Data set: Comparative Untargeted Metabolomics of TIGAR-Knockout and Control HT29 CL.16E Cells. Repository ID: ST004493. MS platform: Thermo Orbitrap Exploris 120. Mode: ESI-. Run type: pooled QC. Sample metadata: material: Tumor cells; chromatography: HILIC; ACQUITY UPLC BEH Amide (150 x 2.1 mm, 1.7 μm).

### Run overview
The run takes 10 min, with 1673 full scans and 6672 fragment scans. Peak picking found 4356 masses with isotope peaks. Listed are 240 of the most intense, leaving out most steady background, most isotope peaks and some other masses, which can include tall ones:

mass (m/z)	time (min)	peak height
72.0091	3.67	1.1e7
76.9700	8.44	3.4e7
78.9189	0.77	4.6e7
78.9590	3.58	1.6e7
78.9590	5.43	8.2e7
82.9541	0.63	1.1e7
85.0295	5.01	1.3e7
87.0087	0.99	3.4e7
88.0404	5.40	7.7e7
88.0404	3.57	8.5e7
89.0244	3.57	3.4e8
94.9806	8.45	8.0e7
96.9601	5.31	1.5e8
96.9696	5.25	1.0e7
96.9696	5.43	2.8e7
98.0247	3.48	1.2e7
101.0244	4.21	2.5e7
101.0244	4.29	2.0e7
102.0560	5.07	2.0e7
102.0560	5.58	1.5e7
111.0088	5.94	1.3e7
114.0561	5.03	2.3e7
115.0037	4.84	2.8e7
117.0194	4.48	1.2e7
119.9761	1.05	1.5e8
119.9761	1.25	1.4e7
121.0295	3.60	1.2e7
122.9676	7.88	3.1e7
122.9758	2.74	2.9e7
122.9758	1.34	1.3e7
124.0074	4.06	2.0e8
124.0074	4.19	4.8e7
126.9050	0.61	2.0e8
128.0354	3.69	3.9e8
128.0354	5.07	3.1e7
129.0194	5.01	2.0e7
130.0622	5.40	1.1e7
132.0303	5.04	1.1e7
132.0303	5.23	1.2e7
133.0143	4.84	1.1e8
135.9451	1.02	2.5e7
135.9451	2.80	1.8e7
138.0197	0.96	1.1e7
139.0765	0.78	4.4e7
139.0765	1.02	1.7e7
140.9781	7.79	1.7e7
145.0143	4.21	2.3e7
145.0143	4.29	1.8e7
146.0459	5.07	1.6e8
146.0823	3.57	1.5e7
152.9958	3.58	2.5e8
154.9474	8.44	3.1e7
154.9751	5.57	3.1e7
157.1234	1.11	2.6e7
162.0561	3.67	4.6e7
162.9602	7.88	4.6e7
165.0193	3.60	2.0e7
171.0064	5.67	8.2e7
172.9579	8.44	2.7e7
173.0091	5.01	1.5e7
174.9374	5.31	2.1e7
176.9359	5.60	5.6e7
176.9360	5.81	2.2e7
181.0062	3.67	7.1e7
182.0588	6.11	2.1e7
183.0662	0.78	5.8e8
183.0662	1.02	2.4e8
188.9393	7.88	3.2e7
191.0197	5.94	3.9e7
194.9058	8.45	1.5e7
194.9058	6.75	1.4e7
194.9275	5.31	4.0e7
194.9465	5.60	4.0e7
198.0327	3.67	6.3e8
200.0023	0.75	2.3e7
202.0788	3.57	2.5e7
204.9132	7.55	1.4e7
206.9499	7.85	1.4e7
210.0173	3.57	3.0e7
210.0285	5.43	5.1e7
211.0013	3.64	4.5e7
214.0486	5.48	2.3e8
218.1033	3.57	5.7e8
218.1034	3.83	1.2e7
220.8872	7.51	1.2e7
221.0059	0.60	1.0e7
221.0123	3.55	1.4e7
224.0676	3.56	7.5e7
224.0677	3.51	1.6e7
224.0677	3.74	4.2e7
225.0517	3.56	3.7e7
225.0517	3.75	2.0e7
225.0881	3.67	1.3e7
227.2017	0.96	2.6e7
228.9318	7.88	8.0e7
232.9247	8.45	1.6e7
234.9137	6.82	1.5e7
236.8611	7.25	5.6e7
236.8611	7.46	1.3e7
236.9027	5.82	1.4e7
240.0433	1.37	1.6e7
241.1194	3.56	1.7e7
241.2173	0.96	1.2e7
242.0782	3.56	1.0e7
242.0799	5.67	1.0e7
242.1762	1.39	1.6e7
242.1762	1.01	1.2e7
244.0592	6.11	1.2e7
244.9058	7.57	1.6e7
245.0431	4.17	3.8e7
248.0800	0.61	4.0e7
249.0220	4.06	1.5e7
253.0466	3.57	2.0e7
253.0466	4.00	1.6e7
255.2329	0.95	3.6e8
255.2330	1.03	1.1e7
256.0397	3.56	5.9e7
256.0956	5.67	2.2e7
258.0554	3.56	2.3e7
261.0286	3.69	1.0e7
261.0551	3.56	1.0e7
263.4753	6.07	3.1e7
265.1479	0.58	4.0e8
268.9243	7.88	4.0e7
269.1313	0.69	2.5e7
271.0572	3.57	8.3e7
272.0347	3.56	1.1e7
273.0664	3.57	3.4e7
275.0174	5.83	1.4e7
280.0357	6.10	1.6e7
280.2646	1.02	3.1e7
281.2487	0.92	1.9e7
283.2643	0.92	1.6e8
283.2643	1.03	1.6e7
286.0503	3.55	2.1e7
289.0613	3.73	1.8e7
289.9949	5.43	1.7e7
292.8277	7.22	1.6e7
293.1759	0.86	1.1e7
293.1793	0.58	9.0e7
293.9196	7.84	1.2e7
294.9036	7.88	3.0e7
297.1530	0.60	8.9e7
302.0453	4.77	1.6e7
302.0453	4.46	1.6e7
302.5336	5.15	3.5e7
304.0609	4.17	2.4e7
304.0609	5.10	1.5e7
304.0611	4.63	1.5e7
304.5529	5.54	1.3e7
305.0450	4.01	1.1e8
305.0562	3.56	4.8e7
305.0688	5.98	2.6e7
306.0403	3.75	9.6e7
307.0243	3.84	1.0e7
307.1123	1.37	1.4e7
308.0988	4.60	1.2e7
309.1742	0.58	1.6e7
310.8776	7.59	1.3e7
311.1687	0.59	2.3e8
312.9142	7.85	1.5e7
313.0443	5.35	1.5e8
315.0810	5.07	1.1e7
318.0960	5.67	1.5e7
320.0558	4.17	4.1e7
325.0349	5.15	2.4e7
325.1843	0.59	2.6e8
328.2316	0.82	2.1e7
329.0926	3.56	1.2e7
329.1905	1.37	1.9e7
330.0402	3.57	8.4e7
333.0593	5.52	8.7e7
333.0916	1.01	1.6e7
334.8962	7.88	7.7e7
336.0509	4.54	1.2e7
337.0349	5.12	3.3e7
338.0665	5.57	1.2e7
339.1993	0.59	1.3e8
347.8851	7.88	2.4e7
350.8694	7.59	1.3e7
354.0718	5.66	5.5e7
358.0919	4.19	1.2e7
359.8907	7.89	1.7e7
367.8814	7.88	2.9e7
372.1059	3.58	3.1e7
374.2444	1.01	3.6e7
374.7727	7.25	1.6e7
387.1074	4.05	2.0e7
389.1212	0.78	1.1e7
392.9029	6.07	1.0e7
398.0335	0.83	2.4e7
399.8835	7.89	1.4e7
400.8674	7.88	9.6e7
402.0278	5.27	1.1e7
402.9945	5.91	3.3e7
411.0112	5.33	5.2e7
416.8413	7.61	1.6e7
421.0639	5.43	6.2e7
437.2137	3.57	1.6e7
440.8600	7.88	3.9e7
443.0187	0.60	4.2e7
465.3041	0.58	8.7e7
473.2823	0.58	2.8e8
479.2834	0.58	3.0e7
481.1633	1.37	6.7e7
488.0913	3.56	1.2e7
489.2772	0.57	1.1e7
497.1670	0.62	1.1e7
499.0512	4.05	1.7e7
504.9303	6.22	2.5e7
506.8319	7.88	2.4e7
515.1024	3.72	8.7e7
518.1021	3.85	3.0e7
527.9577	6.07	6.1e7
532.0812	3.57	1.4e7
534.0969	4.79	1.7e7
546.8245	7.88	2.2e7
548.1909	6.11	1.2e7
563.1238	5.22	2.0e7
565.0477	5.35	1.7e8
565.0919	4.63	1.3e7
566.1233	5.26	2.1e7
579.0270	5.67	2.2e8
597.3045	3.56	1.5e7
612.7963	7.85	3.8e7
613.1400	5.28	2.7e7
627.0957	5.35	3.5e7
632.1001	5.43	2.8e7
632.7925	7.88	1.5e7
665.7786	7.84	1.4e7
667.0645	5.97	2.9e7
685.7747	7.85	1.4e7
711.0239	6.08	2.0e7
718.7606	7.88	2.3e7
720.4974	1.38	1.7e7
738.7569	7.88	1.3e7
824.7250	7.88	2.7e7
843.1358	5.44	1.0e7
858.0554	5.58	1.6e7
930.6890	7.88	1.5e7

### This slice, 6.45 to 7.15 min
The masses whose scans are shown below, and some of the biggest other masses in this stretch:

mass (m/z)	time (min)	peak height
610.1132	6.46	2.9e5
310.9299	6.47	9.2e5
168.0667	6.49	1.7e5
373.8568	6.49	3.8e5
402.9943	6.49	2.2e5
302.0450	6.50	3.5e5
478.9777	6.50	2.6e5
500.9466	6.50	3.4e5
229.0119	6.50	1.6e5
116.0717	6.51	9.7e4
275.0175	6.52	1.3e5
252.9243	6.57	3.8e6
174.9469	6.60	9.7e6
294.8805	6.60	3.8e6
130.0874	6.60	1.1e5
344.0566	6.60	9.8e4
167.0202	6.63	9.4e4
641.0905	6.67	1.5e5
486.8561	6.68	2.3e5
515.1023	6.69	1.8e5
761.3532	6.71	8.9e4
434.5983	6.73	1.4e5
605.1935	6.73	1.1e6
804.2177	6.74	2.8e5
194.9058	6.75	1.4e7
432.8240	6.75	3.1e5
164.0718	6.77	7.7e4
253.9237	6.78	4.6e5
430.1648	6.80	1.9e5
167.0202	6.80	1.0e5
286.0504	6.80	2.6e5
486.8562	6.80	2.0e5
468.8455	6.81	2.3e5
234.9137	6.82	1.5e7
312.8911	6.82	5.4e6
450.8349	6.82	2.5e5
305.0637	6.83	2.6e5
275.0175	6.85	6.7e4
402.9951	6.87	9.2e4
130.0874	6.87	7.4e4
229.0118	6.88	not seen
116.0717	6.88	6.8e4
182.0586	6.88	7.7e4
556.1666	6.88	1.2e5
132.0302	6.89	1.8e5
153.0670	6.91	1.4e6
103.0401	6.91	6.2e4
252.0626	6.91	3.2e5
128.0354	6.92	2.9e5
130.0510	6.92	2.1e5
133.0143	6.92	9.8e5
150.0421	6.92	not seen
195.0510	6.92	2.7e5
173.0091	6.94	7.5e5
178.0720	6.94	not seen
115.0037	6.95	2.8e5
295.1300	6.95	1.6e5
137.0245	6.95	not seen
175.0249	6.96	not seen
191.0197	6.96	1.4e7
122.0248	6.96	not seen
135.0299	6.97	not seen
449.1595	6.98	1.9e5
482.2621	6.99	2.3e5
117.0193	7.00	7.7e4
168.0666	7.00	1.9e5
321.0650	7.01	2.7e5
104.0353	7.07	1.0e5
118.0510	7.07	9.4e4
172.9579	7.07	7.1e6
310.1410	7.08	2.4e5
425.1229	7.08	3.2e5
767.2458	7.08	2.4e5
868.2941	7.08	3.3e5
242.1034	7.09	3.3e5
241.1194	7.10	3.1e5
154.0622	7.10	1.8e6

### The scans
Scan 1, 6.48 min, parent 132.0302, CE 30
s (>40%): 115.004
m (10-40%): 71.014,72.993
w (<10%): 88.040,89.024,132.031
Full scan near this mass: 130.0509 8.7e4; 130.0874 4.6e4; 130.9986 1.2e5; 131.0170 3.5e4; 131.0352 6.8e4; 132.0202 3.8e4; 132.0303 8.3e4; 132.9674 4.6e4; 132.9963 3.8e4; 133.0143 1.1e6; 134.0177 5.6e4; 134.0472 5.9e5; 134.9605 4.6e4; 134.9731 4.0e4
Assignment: The ion is C4H6NO4-. Class: Carboxylic acids and derivatives.
Peak assignments: 71.014: C3H3O2- loss of CH3NO2 | 72.993: C2HO3- loss of C2H5NO | 88.040: C3H6NO2- loss of CO2 | 89.024: C3H5O3- loss of HNCO | 115.004: C4H3O4- loss of NH3 | 132.031: C4H6NO4- (precursor)

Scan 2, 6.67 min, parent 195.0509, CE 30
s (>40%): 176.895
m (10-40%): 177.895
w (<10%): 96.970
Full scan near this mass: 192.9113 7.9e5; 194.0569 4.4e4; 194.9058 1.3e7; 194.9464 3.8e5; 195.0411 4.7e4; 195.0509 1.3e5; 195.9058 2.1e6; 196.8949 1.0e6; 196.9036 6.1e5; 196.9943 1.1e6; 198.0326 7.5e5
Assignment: Best ion formula, uncertain: C6H11O7-. The call may need more than this one scan. The spectrum may be mixed.

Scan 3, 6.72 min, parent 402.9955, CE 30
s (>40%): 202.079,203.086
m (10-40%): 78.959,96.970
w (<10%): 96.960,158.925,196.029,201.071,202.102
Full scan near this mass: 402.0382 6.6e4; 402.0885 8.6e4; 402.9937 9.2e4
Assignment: The ion is C9H13N2O12P2-. Much of the strong signal is not assigned to this ion.

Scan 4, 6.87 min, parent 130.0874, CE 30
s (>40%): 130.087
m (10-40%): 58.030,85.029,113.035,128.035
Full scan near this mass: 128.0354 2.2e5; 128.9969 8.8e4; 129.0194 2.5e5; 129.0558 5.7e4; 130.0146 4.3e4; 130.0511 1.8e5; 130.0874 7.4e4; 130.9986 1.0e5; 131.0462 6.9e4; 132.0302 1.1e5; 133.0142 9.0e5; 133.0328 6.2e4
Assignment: The ion is C6H12NO2-.
Peak assignments: 58.030: C2H4NO- loss of C4H8O | 85.029: C4H5O2- loss of C2H7N | 130.087: C6H12NO2- (precursor)

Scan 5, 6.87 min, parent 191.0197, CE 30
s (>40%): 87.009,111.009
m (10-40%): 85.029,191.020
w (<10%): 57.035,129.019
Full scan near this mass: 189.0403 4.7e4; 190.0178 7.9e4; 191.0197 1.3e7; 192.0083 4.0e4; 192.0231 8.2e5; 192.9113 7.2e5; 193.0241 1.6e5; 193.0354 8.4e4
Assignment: Citric acid, C6H8O7, [M-H]-, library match (level 2). SMILES O=C(O)CC(O)(CC(=O)O)C(=O)O No standard was run, so an isomer is possible.
Peak assignments: 57.035: C3H5O- loss of C3H2O6 | 85.029: C4H5O2- loss of C2H2O5 | 87.009: C3H3O3- loss of C3H4O4 | 111.009: C5H3O3- loss of CH4O4 | 129.019: C5H5O4- loss of CH2O3 | 191.020: C6H7O7- (precursor)

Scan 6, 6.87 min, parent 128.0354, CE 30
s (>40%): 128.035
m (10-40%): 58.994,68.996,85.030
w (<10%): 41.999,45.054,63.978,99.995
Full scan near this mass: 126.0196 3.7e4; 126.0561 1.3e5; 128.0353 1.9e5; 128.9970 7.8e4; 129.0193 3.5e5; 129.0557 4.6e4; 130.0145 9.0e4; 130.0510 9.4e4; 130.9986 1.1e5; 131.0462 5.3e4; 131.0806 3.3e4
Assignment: The ion is C5H6NO3-.

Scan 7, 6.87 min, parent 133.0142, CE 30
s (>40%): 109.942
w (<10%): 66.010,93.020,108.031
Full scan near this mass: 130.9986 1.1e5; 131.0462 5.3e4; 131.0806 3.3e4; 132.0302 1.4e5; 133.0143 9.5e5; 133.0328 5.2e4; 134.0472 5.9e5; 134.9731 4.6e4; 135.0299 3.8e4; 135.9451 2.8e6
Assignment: Best ion formula, uncertain: C4H5O5-. Much of the strong signal is not assigned to this ion.

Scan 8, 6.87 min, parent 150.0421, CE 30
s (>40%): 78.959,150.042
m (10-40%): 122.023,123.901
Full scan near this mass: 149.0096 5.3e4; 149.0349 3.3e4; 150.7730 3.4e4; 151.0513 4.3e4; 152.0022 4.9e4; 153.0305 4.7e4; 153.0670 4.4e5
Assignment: Best ion formula, uncertain: C5H4N5O-. Much of the strong signal is not assigned to this ion.

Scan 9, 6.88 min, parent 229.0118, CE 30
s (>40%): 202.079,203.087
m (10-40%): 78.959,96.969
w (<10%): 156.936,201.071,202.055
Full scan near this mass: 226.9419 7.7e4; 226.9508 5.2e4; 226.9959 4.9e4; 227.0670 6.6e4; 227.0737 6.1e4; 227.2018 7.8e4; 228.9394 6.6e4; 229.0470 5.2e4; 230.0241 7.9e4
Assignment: The ion is C5H10O8P-. Much of the strong signal is not assigned to this ion.

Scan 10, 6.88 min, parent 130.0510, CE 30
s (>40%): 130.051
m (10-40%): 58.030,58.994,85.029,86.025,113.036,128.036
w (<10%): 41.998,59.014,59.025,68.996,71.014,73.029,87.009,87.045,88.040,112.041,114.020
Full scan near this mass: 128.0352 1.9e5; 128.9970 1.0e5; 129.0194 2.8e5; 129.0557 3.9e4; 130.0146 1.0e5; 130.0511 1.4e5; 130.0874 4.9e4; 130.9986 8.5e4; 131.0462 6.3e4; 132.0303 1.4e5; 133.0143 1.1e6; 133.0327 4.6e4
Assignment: The ion is C5H8NO3-.
Peak assignments: 41.998: CNO- loss of C4H8O2 | 58.030: C2H4NO- loss of C3H4O2 | 59.014: C2H3O2- loss of C3H5NO | 71.014: C3H3O2- loss of C2H5NO | 73.029: C3H5O2- loss of C2H3NO | 85.029: C4H5O2- loss of CH3NO | 86.025: C3H4NO2- loss of C2H4O | 87.009: C3H3O3- loss of C2H5N | 87.045: C4H7O2- loss of HNCO | 88.040: C3H6NO2- loss of C2H2O | 112.041: C5H6NO2- loss of H2O | 114.020: C4H4NO3- loss of CH4 | 130.051: C5H8NO3- (precursor)

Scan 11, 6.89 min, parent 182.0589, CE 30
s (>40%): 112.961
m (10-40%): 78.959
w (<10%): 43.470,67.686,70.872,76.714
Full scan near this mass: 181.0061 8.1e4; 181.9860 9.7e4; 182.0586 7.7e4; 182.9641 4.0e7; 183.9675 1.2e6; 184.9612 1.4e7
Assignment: Best ion formula, uncertain: C5H13NO4P-. Much of the strong signal is not assigned to this ion. The spectrum may be mixed.

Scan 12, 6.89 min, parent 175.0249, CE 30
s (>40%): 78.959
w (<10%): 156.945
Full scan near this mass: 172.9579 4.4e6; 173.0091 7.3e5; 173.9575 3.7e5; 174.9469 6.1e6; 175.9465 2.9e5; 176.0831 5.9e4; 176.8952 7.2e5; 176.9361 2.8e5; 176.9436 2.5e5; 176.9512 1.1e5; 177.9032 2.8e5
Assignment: Best ion formula, uncertain: C6H7O6-. Much of the strong signal is not assigned to this ion.

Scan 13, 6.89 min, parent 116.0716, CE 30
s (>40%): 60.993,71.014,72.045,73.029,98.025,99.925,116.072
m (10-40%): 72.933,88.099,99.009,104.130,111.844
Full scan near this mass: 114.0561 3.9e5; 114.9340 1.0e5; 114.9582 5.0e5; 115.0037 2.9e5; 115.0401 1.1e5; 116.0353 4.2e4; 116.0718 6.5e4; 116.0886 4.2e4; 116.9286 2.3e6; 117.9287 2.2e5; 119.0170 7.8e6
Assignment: Ion C5H10NO2-, likely [M-H]- of C5H11NO2; structure open. The spectrum may be mixed.

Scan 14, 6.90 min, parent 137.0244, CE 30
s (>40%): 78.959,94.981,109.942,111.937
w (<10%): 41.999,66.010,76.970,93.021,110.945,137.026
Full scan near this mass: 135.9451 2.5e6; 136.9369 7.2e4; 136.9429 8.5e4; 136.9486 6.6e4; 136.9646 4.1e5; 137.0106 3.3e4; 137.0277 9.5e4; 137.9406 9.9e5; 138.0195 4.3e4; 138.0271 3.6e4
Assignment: Ion C7H5O3-, likely [M-H]- of C7H6O3; structure open. Much of the strong signal is not assigned to this ion.

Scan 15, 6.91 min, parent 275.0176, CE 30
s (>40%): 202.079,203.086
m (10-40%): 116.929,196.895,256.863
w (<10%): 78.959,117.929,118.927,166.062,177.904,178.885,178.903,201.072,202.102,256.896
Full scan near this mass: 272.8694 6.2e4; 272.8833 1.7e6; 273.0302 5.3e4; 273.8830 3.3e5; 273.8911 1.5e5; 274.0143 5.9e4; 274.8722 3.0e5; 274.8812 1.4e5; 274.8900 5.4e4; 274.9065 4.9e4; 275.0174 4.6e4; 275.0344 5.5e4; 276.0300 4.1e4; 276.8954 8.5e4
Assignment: The ion is C6H12O10P-. Much of the strong signal is not assigned to this ion. The spectrum may be mixed.

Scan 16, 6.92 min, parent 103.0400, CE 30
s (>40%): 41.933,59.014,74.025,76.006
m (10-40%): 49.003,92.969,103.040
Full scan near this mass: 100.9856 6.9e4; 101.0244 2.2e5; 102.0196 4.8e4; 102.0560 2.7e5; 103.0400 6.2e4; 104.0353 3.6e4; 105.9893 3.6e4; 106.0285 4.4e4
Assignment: The ion is C4H7O3-.

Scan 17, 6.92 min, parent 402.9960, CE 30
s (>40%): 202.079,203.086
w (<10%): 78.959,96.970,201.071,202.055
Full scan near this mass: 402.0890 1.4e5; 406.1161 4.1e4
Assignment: The ion is C9H13N2O12P2-. A better scan would help confirm this. Much of the strong signal is not assigned to this ion.

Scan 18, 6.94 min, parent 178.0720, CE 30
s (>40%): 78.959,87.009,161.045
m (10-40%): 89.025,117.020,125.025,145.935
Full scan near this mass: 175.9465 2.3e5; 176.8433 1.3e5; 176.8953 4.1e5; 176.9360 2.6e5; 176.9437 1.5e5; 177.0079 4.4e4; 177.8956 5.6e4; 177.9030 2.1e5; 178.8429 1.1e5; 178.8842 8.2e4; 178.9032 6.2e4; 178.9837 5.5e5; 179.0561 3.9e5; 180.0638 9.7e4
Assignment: Best ion formula, uncertain: C6H12NO5-. This ion alone may not settle the call.
Peak assignments: 87.009: C3H3O3- loss of C3H9NO2 | 89.025: C3H5O3- loss of C3H7NO2 | 117.020: C4H5O4- loss of C2H7NO | 125.025: C6H5O3- loss of 2 H2O + NH3 | 161.045: C6H9O5- loss of NH3

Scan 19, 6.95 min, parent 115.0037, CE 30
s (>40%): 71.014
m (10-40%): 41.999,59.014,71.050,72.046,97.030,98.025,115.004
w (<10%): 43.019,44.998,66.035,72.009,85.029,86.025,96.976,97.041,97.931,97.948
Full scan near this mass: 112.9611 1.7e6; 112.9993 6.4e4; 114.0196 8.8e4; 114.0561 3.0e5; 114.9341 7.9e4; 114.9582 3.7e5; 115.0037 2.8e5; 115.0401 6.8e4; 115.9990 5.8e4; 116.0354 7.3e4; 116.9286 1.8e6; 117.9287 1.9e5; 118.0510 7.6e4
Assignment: The ion is C4H3O4-.
Peak assignments: 43.019: C2H3O- loss of C2O3 | 44.998: CHO2- loss of C3H2O2 | 59.014: C2H3O2- loss of C2O2 | 71.014: C3H3O2- loss of CO2 | 115.004: C4H3O4- (precursor)

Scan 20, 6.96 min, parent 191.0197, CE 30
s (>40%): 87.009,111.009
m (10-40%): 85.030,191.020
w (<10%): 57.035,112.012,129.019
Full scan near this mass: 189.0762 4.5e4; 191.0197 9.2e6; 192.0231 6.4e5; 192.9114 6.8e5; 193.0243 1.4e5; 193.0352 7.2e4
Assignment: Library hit: Citric acid; C6H8O7; [M-H]-; O=C(O)CC(O)(CC(=O)O)C(=O)O.
Peak assignments: 57.035: C3H5O- loss of C3H2O6 | 85.030: C4H5O2- loss of C2H2O5 | 87.009: C3H3O3- loss of C3H4O4 | 111.009: C5H3O3- loss of CH4O4 | 129.019: C5H5O4- loss of CH2O3 | 191.020: C6H7O7- (precursor)

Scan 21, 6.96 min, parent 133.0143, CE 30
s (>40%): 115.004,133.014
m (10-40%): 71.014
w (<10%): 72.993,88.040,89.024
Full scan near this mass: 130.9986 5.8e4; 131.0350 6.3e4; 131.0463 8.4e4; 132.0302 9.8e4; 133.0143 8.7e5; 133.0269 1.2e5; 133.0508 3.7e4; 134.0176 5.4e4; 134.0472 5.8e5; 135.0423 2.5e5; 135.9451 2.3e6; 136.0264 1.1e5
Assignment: C4H6O5, seen as [M-H]-. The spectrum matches Malic acid, O=C(O)C(O)CC(=O)O (MSI level 2). Stereochemistry is not determined.
Peak assignments: 71.014: C3H3O2- loss of CH2O3 | 72.993: C2HO3- loss of C2H4O2 | 89.024: C3H5O3- loss of CO2 | 115.004: C4H3O4- loss of H2O | 133.014: C4H5O5- (precursor)

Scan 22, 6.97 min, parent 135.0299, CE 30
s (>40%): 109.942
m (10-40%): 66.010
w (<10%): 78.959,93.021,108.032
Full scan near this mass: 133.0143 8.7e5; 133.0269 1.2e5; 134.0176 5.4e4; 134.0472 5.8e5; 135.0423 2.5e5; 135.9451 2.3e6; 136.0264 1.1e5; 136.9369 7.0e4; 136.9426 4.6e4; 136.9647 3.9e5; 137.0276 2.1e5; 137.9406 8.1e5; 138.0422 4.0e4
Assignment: Ion C4H7O5-, likely [M-H]- of C4H8O5; structure open. Much of the strong signal is not assigned to this ion.

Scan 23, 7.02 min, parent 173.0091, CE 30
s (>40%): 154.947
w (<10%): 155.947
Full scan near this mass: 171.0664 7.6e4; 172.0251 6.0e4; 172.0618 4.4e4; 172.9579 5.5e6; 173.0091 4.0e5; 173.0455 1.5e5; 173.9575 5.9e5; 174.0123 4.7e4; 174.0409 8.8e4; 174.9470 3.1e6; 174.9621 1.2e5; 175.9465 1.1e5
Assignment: The ion is C6H5O6-. This ion alone may not settle the call. Much of the strong signal is not assigned to this ion. The spectrum may be mixed.

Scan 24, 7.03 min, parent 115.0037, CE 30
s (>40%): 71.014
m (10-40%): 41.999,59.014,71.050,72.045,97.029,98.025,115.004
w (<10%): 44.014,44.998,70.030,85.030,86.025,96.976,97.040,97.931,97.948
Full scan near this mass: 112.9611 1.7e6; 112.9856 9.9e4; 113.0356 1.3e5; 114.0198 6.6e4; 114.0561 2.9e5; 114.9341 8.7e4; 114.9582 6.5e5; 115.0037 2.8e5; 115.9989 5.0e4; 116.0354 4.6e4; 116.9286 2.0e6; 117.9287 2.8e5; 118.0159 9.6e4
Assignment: The ion is C4H3O4-.
Peak assignments: 44.998: CHO2- loss of C3H2O2 | 59.014: C2H3O2- loss of C2O2 | 71.014: C3H3O2- loss of CO2 | 115.004: C4H3O4- (precursor)

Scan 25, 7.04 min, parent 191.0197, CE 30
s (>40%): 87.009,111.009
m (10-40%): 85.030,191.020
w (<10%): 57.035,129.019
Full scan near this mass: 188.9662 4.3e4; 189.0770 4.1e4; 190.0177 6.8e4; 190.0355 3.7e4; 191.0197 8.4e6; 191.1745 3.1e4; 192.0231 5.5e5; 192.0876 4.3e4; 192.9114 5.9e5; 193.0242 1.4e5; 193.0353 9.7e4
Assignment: C6H8O7, seen as [M-H]-. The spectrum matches Citric acid, O=C(O)CC(O)(CC(=O)O)C(=O)O (MSI level 2). Isomers are not excluded.
Peak assignments: 57.035: C3H5O- loss of C3H2O6 | 85.030: C4H5O2- loss of C2H2O5 | 87.009: C3H3O3- loss of C3H4O4 | 111.009: C5H3O3- loss of CH4O4 | 129.019: C5H5O4- loss of CH2O3 | 191.020: C6H7O7- (precursor)

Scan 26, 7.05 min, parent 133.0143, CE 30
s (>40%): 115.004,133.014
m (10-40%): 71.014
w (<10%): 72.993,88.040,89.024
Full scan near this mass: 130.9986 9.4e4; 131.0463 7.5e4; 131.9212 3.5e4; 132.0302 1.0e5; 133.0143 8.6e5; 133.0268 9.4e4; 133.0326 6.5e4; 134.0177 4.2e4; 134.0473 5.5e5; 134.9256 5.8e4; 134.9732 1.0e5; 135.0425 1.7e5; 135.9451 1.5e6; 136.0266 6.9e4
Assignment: C4H6O5, seen as [M-H]-. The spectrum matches Malic acid, O=C(O)CC(O)C(=O)O (MSI level 2). No standard was run, so an isomer is possible. (Hydroxy acids and derivatives).
Peak assignments: 71.014: C3H3O2- loss of CH2O3 | 72.993: C2HO3- loss of C2H4O2 | 89.024: C3H5O3- loss of CO2 | 115.004: C4H3O4- loss of H2O | 133.014: C4H5O5- (precursor)

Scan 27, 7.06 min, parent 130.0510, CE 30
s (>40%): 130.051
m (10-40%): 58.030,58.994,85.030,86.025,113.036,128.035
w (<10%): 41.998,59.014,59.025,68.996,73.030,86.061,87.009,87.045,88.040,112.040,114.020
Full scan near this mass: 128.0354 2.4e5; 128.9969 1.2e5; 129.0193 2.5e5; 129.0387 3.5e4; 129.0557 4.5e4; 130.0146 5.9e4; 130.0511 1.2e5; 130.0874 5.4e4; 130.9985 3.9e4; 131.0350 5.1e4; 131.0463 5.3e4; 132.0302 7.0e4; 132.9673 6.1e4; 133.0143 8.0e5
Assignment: The ion is C5H8NO3-.
Peak assignments: 41.998: CNO- loss of C4H8O2 | 58.030: C2H4NO- loss of C3H4O2 | 59.014: C2H3O2- loss of C3H5NO | 73.030: C3H5O2- loss of C2H3NO | 85.030: C4H5O2- loss of CH3NO | 86.025: C3H4NO2- loss of C2H4O | 86.061: C4H8NO- loss of CO2 | 87.009: C3H3O3- loss of C2H5N | 87.045: C4H7O2- loss of HNCO | 88.040: C3H6NO2- loss of C2H2O | 112.040: C5H6NO2- loss of H2O | 114.020: C4H4NO3- loss of CH4 | 130.051: C5H8NO3- (precursor)

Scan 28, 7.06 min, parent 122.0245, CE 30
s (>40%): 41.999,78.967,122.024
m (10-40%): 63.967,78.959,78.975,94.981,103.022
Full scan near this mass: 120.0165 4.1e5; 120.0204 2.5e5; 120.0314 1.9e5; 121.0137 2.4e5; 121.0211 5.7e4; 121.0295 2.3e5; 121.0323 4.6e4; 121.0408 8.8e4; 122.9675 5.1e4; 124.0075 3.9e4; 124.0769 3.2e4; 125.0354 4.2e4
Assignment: Ion C6H4NO2-, likely [M-H]- of C6H5NO2; structure open.

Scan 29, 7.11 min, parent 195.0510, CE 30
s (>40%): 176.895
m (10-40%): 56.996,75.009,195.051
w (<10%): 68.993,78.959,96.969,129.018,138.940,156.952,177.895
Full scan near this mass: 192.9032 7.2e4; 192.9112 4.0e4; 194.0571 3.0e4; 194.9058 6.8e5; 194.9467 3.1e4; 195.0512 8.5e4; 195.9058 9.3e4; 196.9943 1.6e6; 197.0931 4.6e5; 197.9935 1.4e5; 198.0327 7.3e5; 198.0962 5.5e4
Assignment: Best ion formula, uncertain: C6H11O7-. This ion alone may not settle the call. The spectrum may be mixed.

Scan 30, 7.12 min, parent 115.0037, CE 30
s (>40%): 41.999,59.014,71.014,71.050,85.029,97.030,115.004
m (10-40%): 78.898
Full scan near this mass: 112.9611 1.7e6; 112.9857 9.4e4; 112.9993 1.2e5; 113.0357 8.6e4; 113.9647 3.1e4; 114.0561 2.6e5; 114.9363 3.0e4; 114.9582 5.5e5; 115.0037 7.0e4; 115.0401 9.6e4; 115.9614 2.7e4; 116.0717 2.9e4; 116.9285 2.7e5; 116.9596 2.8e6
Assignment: The ion is C4H3O4-. Possibly formed in the source. The spectrum may be mixed.

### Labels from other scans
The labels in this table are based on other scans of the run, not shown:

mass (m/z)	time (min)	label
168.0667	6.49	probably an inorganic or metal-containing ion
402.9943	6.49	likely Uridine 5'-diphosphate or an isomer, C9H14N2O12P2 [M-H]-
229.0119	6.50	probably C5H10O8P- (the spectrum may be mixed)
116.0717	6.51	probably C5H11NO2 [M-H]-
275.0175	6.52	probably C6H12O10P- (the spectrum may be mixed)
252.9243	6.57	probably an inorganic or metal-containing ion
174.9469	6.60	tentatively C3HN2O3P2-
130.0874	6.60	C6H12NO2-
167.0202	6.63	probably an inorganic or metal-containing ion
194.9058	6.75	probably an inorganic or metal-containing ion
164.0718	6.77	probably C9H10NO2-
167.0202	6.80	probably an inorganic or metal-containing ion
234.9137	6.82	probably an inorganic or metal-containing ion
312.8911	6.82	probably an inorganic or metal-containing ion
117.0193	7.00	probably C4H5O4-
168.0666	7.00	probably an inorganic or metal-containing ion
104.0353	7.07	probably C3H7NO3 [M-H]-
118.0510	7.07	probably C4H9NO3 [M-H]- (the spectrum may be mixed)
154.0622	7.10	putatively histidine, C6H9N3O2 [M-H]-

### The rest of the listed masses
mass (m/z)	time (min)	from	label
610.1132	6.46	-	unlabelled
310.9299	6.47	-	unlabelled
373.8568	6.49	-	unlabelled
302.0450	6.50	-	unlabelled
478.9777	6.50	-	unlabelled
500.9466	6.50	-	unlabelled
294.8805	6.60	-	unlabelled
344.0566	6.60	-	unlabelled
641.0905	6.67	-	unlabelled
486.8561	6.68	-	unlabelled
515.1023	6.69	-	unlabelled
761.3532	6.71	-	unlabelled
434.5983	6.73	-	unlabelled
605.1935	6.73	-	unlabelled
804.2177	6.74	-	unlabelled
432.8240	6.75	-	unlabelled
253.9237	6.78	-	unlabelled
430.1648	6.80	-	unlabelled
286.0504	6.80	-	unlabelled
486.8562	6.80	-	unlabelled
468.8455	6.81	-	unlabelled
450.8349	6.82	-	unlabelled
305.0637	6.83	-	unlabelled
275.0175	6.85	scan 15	probably C6H12O10P- (the spectrum may be mixed)
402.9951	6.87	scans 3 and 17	probably C9H13N2O12P2- (the spectrum may be mixed)
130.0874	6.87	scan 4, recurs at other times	C6H12NO2- (perhaps background, or a peak's tail)
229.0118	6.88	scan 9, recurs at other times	probably C5H10O8P- (the spectrum may be mixed) (not in the survey scan, so doubtful) (perhaps background, or a peak's tail)
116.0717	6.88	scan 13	probably C5H11NO2 [M-H]- (the spectrum may be mixed)
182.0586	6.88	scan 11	tentatively C5H13NO4P- (the spectrum may be mixed)
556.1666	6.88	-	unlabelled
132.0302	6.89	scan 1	C4H6NO4-
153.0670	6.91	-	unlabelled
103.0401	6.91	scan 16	probably C4H7O3-
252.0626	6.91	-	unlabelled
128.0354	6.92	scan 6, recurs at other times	probably C5H6NO3- (perhaps background, or a peak's tail)
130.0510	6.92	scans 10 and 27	C5H8NO3-
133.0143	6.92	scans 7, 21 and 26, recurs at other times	putatively Malic acid, C4H6O5 [M-H]- (perhaps background, or a peak's tail)
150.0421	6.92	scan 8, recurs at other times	tentatively C5H4N5O- (the spectrum may be mixed) (not in the survey scan, so doubtful) (perhaps background, or a peak's tail)
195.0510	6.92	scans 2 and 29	tentatively C6H11O7- (the spectrum may be mixed)
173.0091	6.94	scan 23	probably C6H5O6- (the spectrum may be mixed)
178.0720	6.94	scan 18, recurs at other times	tentatively C6H12NO5- (not in the survey scan, so doubtful) (perhaps background, or a peak's tail)
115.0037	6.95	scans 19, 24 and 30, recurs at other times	C4H3O4- (perhaps background, or a peak's tail)
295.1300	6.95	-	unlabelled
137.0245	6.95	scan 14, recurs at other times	probably C7H6O3 [M-H]- (the spectrum may be mixed) (not in the survey scan, so doubtful) (perhaps background, or a peak's tail)
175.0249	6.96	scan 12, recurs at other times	tentatively C6H7O6- (the spectrum may be mixed) (not in the survey scan, so doubtful) (perhaps background, or a peak's tail)
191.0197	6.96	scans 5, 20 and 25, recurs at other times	putatively Citric acid, C6H8O7 [M-H]- (perhaps background, or a peak's tail)
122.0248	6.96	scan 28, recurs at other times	probably C6H5NO2 [M-H]- (not in the survey scan, so doubtful) (perhaps background, or a peak's tail)
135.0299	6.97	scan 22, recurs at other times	probably C4H8O5 [M-H]- (the spectrum may be mixed) (not in the survey scan, so doubtful) (perhaps background, or a peak's tail)
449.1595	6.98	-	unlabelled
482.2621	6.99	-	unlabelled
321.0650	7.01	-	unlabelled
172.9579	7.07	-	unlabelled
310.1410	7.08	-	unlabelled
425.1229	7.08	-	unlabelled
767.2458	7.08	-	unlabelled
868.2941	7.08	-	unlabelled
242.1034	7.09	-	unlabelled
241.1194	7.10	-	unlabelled